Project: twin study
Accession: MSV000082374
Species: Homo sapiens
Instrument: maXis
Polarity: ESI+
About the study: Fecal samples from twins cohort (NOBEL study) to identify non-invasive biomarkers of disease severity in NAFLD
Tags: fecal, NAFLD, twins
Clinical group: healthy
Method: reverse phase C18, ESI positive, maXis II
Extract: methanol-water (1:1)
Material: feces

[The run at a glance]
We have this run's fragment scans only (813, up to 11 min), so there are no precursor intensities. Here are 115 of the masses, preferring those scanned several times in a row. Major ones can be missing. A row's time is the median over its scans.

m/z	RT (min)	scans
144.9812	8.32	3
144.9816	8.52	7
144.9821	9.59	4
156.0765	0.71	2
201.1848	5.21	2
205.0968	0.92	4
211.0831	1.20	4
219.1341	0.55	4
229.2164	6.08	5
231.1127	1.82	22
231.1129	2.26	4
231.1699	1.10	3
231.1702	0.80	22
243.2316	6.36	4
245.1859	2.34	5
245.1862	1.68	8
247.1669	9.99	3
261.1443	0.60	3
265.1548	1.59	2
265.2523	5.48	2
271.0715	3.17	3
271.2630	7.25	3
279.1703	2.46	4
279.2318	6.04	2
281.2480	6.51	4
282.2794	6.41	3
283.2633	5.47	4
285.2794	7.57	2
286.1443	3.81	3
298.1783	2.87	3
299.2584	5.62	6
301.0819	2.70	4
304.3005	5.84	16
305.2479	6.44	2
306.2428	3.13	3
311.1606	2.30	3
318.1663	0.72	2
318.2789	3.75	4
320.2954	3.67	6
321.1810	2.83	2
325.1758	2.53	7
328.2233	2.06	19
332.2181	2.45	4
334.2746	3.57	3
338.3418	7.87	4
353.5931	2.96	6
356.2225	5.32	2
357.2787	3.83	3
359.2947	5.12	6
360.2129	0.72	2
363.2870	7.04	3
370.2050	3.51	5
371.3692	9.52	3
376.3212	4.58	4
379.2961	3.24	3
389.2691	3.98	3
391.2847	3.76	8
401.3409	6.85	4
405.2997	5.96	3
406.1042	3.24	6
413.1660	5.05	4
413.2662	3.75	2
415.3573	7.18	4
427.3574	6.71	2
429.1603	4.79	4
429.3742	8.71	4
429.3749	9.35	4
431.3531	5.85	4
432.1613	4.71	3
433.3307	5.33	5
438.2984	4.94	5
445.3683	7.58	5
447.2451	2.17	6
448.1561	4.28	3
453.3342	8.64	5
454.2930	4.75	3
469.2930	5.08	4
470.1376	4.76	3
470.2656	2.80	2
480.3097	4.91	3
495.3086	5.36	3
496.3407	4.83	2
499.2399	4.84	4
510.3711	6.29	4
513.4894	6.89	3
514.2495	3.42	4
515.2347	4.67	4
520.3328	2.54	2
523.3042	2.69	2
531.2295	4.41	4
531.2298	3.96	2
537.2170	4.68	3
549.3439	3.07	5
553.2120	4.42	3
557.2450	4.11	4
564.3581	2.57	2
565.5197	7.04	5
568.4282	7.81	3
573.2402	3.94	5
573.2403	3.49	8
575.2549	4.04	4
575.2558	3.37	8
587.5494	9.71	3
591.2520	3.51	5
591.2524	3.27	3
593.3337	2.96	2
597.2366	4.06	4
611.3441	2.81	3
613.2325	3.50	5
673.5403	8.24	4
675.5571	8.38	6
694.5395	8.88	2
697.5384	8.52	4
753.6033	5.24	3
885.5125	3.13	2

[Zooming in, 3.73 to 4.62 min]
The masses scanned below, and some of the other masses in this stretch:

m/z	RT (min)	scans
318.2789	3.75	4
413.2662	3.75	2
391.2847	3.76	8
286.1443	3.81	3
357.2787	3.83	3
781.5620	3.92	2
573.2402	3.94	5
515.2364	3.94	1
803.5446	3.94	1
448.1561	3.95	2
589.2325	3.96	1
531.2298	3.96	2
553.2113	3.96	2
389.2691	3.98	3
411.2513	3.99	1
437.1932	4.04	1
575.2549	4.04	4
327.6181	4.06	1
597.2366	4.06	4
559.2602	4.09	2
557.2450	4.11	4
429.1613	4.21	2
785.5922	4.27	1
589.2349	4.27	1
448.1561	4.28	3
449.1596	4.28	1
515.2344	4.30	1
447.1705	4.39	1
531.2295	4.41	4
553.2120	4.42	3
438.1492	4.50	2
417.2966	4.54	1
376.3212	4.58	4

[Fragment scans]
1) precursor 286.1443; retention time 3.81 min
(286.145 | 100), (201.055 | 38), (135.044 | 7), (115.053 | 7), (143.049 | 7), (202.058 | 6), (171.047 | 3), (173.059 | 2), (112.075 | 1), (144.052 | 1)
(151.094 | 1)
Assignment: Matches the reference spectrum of Piperine. Formula C17H19NO3, ion [M+H]+, structure O=C(C=CC=Cc1ccc2c(c1)OCO2)N1CCCCC1. Belongs to Alkaloids and derivatives.
Peak formulas, by exact mass:
m/z 112.075 C6H10NO+ (C11H10O2 lost)
m/z 115.053 C9H7+ (C8H13NO3 lost)
m/z 135.044 C8H7O2+ (C9H13NO lost)
m/z 143.049 C10H7O+ (C7H13NO2 lost)
m/z 173.059 C11H9O2+ (C6H11NO lost)
m/z 201.055 C12H9O3+ (C5H11N lost)
m/z 286.145 precursor

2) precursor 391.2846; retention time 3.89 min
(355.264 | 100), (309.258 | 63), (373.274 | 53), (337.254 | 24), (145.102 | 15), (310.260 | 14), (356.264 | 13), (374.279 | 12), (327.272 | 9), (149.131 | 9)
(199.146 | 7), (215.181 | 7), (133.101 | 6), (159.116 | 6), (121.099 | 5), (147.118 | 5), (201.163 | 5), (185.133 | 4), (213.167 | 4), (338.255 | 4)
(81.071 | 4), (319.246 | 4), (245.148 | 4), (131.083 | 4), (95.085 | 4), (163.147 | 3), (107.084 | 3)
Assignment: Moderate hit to 12-Ketolithocholic acid, CC(CCC(=O)O)C1CCC2C3CCC4CC(O)CCC4(C)C3CC(=O)C12C; C24H38O4 as [M+H]+. The formula is firmer than the structure. (Lipids and lipid-like molecules > Steroids and steroid derivatives).
Peak formulas, by exact mass:
m/z 95.085 C7H11+
m/z 133.101 C10H13+
m/z 149.131 C11H17+
m/z 159.116 C12H15+
m/z 163.147 C12H19+
m/z 199.146 C15H19+ (C9H20O4 lost)
m/z 201.163 C15H21+ (C9H18O4 lost)
m/z 309.258 C23H33+
m/z 355.264 C24H35O2+ (2 H2O lost)
m/z 373.274 C24H37O3+ (H2O lost)

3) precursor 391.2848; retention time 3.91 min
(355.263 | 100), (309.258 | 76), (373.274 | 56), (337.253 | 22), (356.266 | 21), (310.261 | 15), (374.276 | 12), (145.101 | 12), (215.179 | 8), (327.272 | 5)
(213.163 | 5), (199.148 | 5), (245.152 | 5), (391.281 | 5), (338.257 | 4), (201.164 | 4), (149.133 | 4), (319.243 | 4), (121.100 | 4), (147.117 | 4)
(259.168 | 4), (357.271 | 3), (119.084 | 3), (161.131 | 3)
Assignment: [M+H]+ of 12-Ketolithocholic acid (C24H38O4); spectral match. CC(CCC(=O)O)C1CCC2C3CCC4CC(O)CCC4(C)C3CC(=O)C12C. (Steroids and steroid derivatives).
Peak formulas, by exact mass:
m/z 145.101 C11H13+
m/z 161.131 C12H17+
m/z 199.148 C15H19+ (C9H20O4 lost)
m/z 201.164 C15H21+ (C9H18O4 lost)
m/z 213.163 C16H21+ (C8H18O4 lost)
m/z 215.179 C16H23+ (C8H16O4 lost)
m/z 245.152 C16H21O2+ (C8H18O2 lost)
m/z 259.168 C17H23O2+ (C7H16O2 lost)
m/z 309.258 C23H33+
m/z 337.253 C24H33O+ (3 H2O lost)
m/z 355.263 C24H35O2+ (2 H2O lost)
m/z 373.274 C24H37O3+ (H2O lost)
m/z 391.281 precursor

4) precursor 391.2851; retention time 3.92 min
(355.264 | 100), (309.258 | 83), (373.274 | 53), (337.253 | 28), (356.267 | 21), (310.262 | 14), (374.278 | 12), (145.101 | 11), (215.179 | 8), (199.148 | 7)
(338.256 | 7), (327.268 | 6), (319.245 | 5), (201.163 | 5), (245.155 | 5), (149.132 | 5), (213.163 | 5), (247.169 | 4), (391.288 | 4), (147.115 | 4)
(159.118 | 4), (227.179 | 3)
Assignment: 12-Ketolithocholic acid, C24H38O4, [M+H]+, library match (level 2). SMILES C1(=O)CC2C(CCC3CC(O)CCC32C)C2CCC(C(C)CCC(=O)O)C12C. (Lipids and lipid-like molecules / Steroids and steroid derivatives).
Peak formulas, by exact mass:
m/z 145.101 C11H13+
m/z 149.132 C11H17+
m/z 199.148 C15H19+ (C9H20O4 lost)
m/z 201.163 C15H21+ (C9H18O4 lost)
m/z 213.163 C16H21+ (C8H18O4 lost)
m/z 215.179 C16H23+ (C8H16O4 lost)
m/z 227.179 C17H23+ (C7H16O4 lost)
m/z 247.169 C16H23O2+ (C8H16O2 lost)
m/z 309.258 C23H33+
m/z 327.268 C23H35O+ (CH2O2 + H2O lost)
m/z 337.253 C24H33O+ (3 H2O lost)
m/z 355.264 C24H35O2+ (2 H2O lost)
m/z 373.274 C24H37O3+ (H2O lost)

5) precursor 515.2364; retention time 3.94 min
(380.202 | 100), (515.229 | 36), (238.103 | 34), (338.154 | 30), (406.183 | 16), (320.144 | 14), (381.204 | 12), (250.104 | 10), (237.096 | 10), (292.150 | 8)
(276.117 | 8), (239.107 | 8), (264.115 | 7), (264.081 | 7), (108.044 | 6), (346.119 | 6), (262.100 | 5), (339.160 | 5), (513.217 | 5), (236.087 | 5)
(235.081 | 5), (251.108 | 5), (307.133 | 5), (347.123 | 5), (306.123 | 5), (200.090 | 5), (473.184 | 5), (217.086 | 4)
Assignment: C31H32FN2O4+; most likely C31H31FN2O4 as [M+H]+. No structure assigned. (p = 0.80).
Peak formulas, by exact mass:
m/z 200.090 C9H14NO4+
m/z 236.087 C16H11FN+
m/z 238.103 C16H13FN+
m/z 276.117 C19H15FN+
m/z 292.150 C20H19FN+
m/z 380.202 C24H27FNO2+ (C7H5NO2 lost)
m/z 406.183 C28H23FN2+•
m/z 473.184 C28H26FN2O4+ (C3H6 lost)
m/z 515.229 precursor
Chance of each structure for C31H31FN2O4 [M+H]+:
CC(C)c1c(C(=O)Nc2ccc(O)cc2)c(-c2ccccc2)c(-c2ccc(F)cc2)n1CCCCC(=O)O (in silico): 16%
not listed: 84%

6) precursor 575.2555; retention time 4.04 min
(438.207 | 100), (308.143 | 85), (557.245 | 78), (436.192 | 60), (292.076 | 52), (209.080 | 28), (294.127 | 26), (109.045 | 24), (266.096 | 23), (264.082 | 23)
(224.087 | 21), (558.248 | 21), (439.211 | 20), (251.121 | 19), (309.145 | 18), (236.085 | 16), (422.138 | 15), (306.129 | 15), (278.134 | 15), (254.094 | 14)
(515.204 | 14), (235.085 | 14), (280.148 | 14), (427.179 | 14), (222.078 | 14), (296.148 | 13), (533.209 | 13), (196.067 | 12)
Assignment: C33H36FN2O6+; most likely C33H35FN2O6 as [M+H]+. No structure assigned. (p = 0.92).
Peak formulas, by exact mass:
m/z 109.045 C7H6F+
m/z 224.087 C15H11FN+
m/z 235.085 C15H11N2O+
m/z 236.085 C16H11FN+
m/z 254.094 C19H12N+
m/z 264.082 C17H11FNO+
m/z 278.134 C19H17FN+
m/z 280.148 C19H19FN+
m/z 306.129 C20H17FNO+
m/z 422.138 C24H21FNO5+ (C9H15NO lost)
m/z 533.209 C30H30FN2O6+ (C3H6 lost)
m/z 557.245 C33H34FN2O5+ (H2O lost)
Chance of each structure for C33H35FN2O6 [M+H]+:
CC(C)C1(C(=O)Nc2ccccc2)C(=O)N(CCC(O)CC(O)CC(=O)O)C(c2ccc(F)cc2)=C1c1ccccc1: 48%
not listed: 52%

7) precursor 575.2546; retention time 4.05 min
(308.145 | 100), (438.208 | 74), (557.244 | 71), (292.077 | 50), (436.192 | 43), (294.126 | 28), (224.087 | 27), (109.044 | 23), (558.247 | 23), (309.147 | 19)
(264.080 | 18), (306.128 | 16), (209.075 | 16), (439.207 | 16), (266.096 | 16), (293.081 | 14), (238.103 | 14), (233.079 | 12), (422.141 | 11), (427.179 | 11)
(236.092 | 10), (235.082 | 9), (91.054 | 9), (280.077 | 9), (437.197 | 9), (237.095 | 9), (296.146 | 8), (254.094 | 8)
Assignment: C33H36FN2O6+; most likely C33H35FN2O6 as [M+H]+. No structure assigned. (p = 0.93).
Peak formulas, by exact mass:
m/z 109.044 C7H6F+
m/z 224.087 C15H11FN+
m/z 233.079 C13H13O4+
m/z 280.077 C17H11FNO2+
m/z 292.077 C18H11FNO2+
m/z 308.145 C20H19FNO+
m/z 422.141 C24H21FNO5+ (C9H15NO lost)
m/z 557.244 C33H34FN2O5+ (H2O lost)
Chance of each structure for C33H35FN2O6 [M+H]+:
CC(C)C1(C(=O)Nc2ccccc2)C(=O)N(CCC(O)CC(O)CC(=O)O)C(c2ccc(F)cc2)=C1c1ccccc1: 48%
not listed: 52%

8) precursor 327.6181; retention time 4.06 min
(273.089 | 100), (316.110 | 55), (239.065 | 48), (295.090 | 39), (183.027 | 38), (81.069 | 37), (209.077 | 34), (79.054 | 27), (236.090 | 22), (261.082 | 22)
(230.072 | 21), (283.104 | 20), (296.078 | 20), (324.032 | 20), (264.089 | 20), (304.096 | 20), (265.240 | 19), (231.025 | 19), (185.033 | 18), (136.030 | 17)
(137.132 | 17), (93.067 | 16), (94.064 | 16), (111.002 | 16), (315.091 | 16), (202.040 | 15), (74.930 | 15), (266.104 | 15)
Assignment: By mass alone: 94.064 C6H8N+, 79.054 C6H7+.

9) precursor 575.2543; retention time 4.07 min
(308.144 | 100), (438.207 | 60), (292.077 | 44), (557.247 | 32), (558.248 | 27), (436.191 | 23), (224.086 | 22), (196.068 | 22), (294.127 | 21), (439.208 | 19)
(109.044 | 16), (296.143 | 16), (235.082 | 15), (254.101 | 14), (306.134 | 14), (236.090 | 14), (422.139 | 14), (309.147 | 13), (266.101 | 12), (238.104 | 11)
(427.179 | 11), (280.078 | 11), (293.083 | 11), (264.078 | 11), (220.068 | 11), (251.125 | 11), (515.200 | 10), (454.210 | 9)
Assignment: C33H36FN2O6+; most likely C33H35FN2O6 as [M+H]+. No structure assigned. (p = 0.92).
Peak formulas, by exact mass:
m/z 109.044 C7H6F+
m/z 224.086 C15H11FN+
m/z 235.082 C12H13NO4+•
m/z 236.090 C12H14NO4+
m/z 251.125 C14H19O4+
m/z 292.077 C18H11FNO2+
m/z 308.144 C20H19FNO+
m/z 422.139 C24H21FNO5+ (C9H15NO lost)
m/z 558.248 C33H35FN2O5+•
Chance of each structure for C33H35FN2O6 [M+H]+:
CC(C)C1(C(=O)Nc2ccccc2)C(=O)N(CCC(O)CC(O)CC(=O)O)C(c2ccc(F)cc2)=C1c1ccccc1: 48%
not listed: 52%

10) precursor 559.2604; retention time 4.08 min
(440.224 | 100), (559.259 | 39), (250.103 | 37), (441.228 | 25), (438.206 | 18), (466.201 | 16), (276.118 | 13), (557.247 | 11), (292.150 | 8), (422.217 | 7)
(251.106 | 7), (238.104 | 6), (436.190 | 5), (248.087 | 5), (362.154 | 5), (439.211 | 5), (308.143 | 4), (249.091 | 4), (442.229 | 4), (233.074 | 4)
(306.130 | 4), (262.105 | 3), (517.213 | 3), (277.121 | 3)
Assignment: C33H36FN2O5+; most likely C33H35FN2O5 as [M+H]+. No structure assigned. (p = 0.95). Class: Pyrroles.
Peak formulas, by exact mass:
m/z 248.087 C17H11FN+
m/z 250.103 C17H13FN+
m/z 276.118 C19H15FN+
m/z 292.150 C20H19FN+
m/z 559.259 precursor

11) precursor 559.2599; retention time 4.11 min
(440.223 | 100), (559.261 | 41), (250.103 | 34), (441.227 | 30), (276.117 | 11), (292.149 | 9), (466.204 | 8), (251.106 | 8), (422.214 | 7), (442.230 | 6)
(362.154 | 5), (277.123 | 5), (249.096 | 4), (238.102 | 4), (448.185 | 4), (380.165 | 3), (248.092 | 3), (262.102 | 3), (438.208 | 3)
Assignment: C33H36FN2O5+; most likely C33H35FN2O5 as [M+H]+. No structure assigned. (p = 0.97). Class: Pyrroles.
Peak formulas, by exact mass:
m/z 238.102 C16H13FN+
m/z 250.103 C17H13FN+
m/z 276.117 C19H15FN+
m/z 292.149 C20H19FN+
m/z 559.261 precursor

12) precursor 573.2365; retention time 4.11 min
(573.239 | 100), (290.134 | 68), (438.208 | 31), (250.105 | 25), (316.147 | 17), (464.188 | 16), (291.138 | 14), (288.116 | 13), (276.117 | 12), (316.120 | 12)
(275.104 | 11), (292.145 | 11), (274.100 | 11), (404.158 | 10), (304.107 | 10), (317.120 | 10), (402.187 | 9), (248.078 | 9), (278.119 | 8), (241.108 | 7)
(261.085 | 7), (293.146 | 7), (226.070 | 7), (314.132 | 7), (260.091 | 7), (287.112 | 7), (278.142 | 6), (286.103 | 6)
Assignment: No confident match or formula.

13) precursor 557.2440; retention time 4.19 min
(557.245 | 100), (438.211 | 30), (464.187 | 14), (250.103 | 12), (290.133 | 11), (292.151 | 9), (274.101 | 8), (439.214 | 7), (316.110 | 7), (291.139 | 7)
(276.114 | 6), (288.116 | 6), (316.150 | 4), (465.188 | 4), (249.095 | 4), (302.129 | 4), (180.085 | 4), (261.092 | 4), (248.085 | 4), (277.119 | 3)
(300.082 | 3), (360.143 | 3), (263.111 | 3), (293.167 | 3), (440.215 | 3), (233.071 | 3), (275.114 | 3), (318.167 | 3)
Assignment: C33H34FN2O5+; most likely C33H33FN2O5 as [M+H]+. No structure assigned. (p = 0.92).
Peak formulas, by exact mass:
m/z 180.085 C6H14NO5+
m/z 248.085 C17H11FN+
m/z 249.095 C17H12FN+•
m/z 261.092 C15H14FO3+
m/z 274.101 C19H13FN+
m/z 288.116 C20H15FN+
m/z 290.133 C20H17FN+
m/z 300.082 C20H11FNO+
m/z 316.150 C22H19FN+
m/z 318.167 C18H24NO4+
m/z 360.143 C22H20N2O3+•
m/z 557.245 precursor

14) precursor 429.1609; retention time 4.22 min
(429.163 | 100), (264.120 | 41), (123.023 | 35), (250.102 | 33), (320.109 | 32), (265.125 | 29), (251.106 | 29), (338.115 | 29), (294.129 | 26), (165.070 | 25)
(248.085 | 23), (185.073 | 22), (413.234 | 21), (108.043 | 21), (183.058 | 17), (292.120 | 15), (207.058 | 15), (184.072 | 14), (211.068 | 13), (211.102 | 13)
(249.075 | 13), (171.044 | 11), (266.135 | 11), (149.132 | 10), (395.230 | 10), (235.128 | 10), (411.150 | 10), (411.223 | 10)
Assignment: Neutral losses: H2O to 411.150. By mass alone: 149.132 C11H17+.

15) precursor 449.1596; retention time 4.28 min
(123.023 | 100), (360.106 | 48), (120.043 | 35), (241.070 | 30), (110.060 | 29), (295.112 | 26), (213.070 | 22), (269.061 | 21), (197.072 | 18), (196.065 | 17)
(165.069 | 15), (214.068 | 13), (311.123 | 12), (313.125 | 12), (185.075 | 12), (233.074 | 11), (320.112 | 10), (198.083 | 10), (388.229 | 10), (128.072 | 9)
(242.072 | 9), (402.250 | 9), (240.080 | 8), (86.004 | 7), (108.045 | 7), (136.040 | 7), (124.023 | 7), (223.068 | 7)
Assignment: Best ion formula, uncertain: C26H23FNO5+. The selected precursor is its M+1 isotope peak. (p = 0.67)

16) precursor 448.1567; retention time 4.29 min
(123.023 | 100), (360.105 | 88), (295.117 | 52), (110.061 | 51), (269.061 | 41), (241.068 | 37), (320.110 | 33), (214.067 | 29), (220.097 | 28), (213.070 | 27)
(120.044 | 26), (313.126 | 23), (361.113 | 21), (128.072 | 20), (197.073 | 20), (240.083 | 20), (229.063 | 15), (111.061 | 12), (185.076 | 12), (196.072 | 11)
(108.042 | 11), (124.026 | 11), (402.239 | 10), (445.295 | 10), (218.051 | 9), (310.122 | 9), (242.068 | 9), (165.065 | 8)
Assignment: Best ion formula, uncertain: C26H23FNO5+. This scan alone may not settle the call. (p = 0.70).
Peak formulas, by exact mass:
m/z 111.061 C7H8F+
m/z 120.044 C7H6NO+
m/z 185.076 C13H10F+
m/z 196.072 C10H12O4+•
m/z 214.067 C13H9FNO+
m/z 229.063 C17H9O+
m/z 269.061 C16H10FO3+ (C10H13NO2 lost)
m/z 313.126 C22H16FN+•

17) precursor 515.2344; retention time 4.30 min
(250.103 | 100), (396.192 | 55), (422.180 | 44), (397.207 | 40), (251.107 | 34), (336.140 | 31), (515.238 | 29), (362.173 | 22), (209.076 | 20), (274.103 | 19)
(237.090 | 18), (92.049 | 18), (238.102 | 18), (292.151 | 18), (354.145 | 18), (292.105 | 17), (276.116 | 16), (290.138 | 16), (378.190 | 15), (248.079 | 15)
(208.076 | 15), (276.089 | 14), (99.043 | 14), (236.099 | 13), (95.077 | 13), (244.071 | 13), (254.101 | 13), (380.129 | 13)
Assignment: C31H32FN2O4+; most likely C31H31FN2O4 as [M+H]+. No structure assigned. (p = 0.80). Class: Pyrroles.
Peak formulas, by exact mass:
m/z 92.049 C6H6N+
m/z 99.043 C5H7O2+
m/z 209.076 C15H10F+
m/z 236.099 C17H13F+•
m/z 238.102 C16H13FN+
m/z 244.071 C14H12O4+•
m/z 248.079 C12H12N2O4+•
m/z 250.103 C17H13FN+
m/z 276.116 C19H15FN+
m/z 290.138 C16H20NO4+
m/z 336.140 C21H19FNO2+ (C10H13NO2 lost)
m/z 378.190 C23H26N2O3+•
m/z 396.192 C27H26NO2+ (C4H6FNO2 lost)
m/z 397.207 C27H26FN2+ (C4H6O4 lost)
m/z 422.180 C28H23FN2O+•
m/z 515.238 precursor
Chance of each structure for C31H31FN2O4 [M+H]+:
CC(C)c1c(C(=O)Nc2ccccc2)c(-c2ccccc2)c(-c2ccc(F)cc2)n1CCC(O)CC(=O)O: 39%
CCCc1c(C(=O)Nc2ccccc2)c(-c2ccccc2)c(-c2ccc(F)cc2)n1CCC(O)CC(=O)O: 23%
CC(C)c1c(C(=O)Nc2ccccc2)c(-c2ccccc2)c(-c2ccc(F)cc2)n1CCCC(O)C(=O)O: 6%
not listed: 32%

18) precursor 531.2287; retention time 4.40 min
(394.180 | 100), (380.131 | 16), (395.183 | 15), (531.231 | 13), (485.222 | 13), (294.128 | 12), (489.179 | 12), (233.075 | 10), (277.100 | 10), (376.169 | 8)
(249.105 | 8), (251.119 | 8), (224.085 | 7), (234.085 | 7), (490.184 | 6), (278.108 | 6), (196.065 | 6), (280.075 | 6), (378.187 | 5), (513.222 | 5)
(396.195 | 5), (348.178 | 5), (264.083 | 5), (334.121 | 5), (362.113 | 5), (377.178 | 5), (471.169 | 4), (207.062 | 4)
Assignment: Neutral losses: C3H6 to 489.179, CH2O2 to 485.222.

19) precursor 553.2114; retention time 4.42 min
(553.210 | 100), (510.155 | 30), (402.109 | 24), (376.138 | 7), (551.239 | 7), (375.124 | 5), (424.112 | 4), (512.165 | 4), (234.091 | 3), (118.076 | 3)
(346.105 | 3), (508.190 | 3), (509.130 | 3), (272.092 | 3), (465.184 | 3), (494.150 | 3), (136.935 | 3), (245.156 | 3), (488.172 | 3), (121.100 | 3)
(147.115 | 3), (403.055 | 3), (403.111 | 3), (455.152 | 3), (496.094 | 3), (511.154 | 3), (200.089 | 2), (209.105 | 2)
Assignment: Neutral losses: CH3NO to 508.190. By mass alone: 121.100 C9H13+.

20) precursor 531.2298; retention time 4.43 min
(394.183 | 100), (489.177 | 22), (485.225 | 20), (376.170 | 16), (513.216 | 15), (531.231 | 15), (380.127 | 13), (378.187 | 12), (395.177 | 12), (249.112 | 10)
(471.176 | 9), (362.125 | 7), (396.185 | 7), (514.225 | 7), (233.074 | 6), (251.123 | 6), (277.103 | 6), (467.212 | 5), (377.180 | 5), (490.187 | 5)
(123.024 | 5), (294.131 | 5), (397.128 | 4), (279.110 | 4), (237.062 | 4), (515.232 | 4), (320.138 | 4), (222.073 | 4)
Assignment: Neutral losses: H2O to 513.216, CH2O2 to 485.225.

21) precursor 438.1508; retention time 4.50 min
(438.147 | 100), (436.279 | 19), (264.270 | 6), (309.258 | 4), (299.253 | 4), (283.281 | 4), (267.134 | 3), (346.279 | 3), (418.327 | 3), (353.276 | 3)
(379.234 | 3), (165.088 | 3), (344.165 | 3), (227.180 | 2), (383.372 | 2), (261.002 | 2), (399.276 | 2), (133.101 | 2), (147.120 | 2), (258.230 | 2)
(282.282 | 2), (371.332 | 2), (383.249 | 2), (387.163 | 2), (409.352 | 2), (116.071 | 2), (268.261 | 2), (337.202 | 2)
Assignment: By mass alone: 133.101 C10H13+, 116.071 C5H10NO2+.

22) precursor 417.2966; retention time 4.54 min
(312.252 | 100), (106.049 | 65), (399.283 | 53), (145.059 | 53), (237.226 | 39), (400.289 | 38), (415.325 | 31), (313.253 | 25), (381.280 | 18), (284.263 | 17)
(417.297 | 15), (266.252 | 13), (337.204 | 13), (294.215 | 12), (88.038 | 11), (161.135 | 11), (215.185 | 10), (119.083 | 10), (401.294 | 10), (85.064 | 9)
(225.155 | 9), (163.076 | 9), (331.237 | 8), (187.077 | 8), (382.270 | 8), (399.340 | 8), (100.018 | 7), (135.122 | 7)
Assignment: C21H41N2O6+; most likely C21H40N2O6 as [M+H]+. No structure assigned. This scan alone may not settle the call. (p = 0.72).
Peak formulas, by exact mass:
m/z 85.064 C5H9O+
m/z 106.049 C3H8NO3+
m/z 145.059 C5H9N2O3+
m/z 163.076 C10H11O2+
m/z 312.252 C18H34NO3+ (C3H7NO3 lost)
m/z 331.237 C20H31N2O2+
m/z 399.283 C21H39N2O5+ (H2O lost)
m/z 417.297 precursor
Chance of each structure for C21H40N2O6 [M+H]+:
CCCCCCCCCCCCCC(O)CC(=O)NCC(=O)NC(CO)C(=O)O (in silico): 9%
CCCCCCCCCCCCCCC(O)C(=O)NCC(=O)NC(CO)C(=O)O (in silico): 3%
not listed: 88%

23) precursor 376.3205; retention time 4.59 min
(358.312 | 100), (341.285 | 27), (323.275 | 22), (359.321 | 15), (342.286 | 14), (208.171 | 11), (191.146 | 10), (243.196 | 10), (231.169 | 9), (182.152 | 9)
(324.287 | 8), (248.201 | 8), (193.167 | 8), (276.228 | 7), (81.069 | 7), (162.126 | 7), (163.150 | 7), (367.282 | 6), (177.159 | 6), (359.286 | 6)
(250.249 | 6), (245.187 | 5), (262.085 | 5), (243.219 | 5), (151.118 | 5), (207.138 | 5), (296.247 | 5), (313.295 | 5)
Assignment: The ion is C24H42NO2+. This scan alone may not settle the call.

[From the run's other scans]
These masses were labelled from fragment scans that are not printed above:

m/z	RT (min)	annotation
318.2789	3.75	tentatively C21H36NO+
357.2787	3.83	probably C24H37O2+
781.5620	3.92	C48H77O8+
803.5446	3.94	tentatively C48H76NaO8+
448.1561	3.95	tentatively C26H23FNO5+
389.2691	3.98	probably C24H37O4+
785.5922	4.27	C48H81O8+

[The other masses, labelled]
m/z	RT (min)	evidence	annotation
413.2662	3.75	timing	probably [M+Na]+ of the molecule that gives 391.2847 (putatively 12-Ketolithocholic acid)
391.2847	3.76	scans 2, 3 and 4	putatively 12-Ketolithocholic acid, C24H38O4 [M+H]+
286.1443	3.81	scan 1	putatively Piperine, C17H19NO3 [M+H]+
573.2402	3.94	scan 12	unknown
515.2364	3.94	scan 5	probably C31H31FN2O4 [M+H]+
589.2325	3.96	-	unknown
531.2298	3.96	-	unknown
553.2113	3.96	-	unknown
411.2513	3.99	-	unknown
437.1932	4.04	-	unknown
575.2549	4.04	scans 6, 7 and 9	probably C33H35FN2O6 [M+H]+
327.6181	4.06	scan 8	unknown
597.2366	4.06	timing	probably [M+Na]+ of the molecule that gives 575.2549 (C33H35FN2O6)
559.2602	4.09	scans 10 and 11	probably C33H35FN2O5 [M+H]+
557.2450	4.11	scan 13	probably C33H33FN2O5 [M+H]+
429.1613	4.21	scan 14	unknown
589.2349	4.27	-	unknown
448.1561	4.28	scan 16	tentatively C26H23FNO5+
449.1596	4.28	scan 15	perhaps an isotope peak of C26H23FNO5+
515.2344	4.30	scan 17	probably C31H31FN2O4 [M+H]+
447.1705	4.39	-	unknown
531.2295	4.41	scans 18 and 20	unknown
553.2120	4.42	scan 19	unknown
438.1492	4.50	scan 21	unknown
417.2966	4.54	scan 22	probably C21H40N2O6 [M+H]+
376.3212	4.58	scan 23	probably C24H42NO2+

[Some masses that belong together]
- At 3.76 min, 2 masses probably come from one molecule, putatively 12-Ketolithocholic acid (C24H38O4): 391.2847 [M+H]+ and 413.2662 [M+Na]+.
- At 4.04 min, 2 masses probably come from one molecule, C33H35FN2O6: 575.2549 [M+H]+ and 597.2366 [M+Na]+.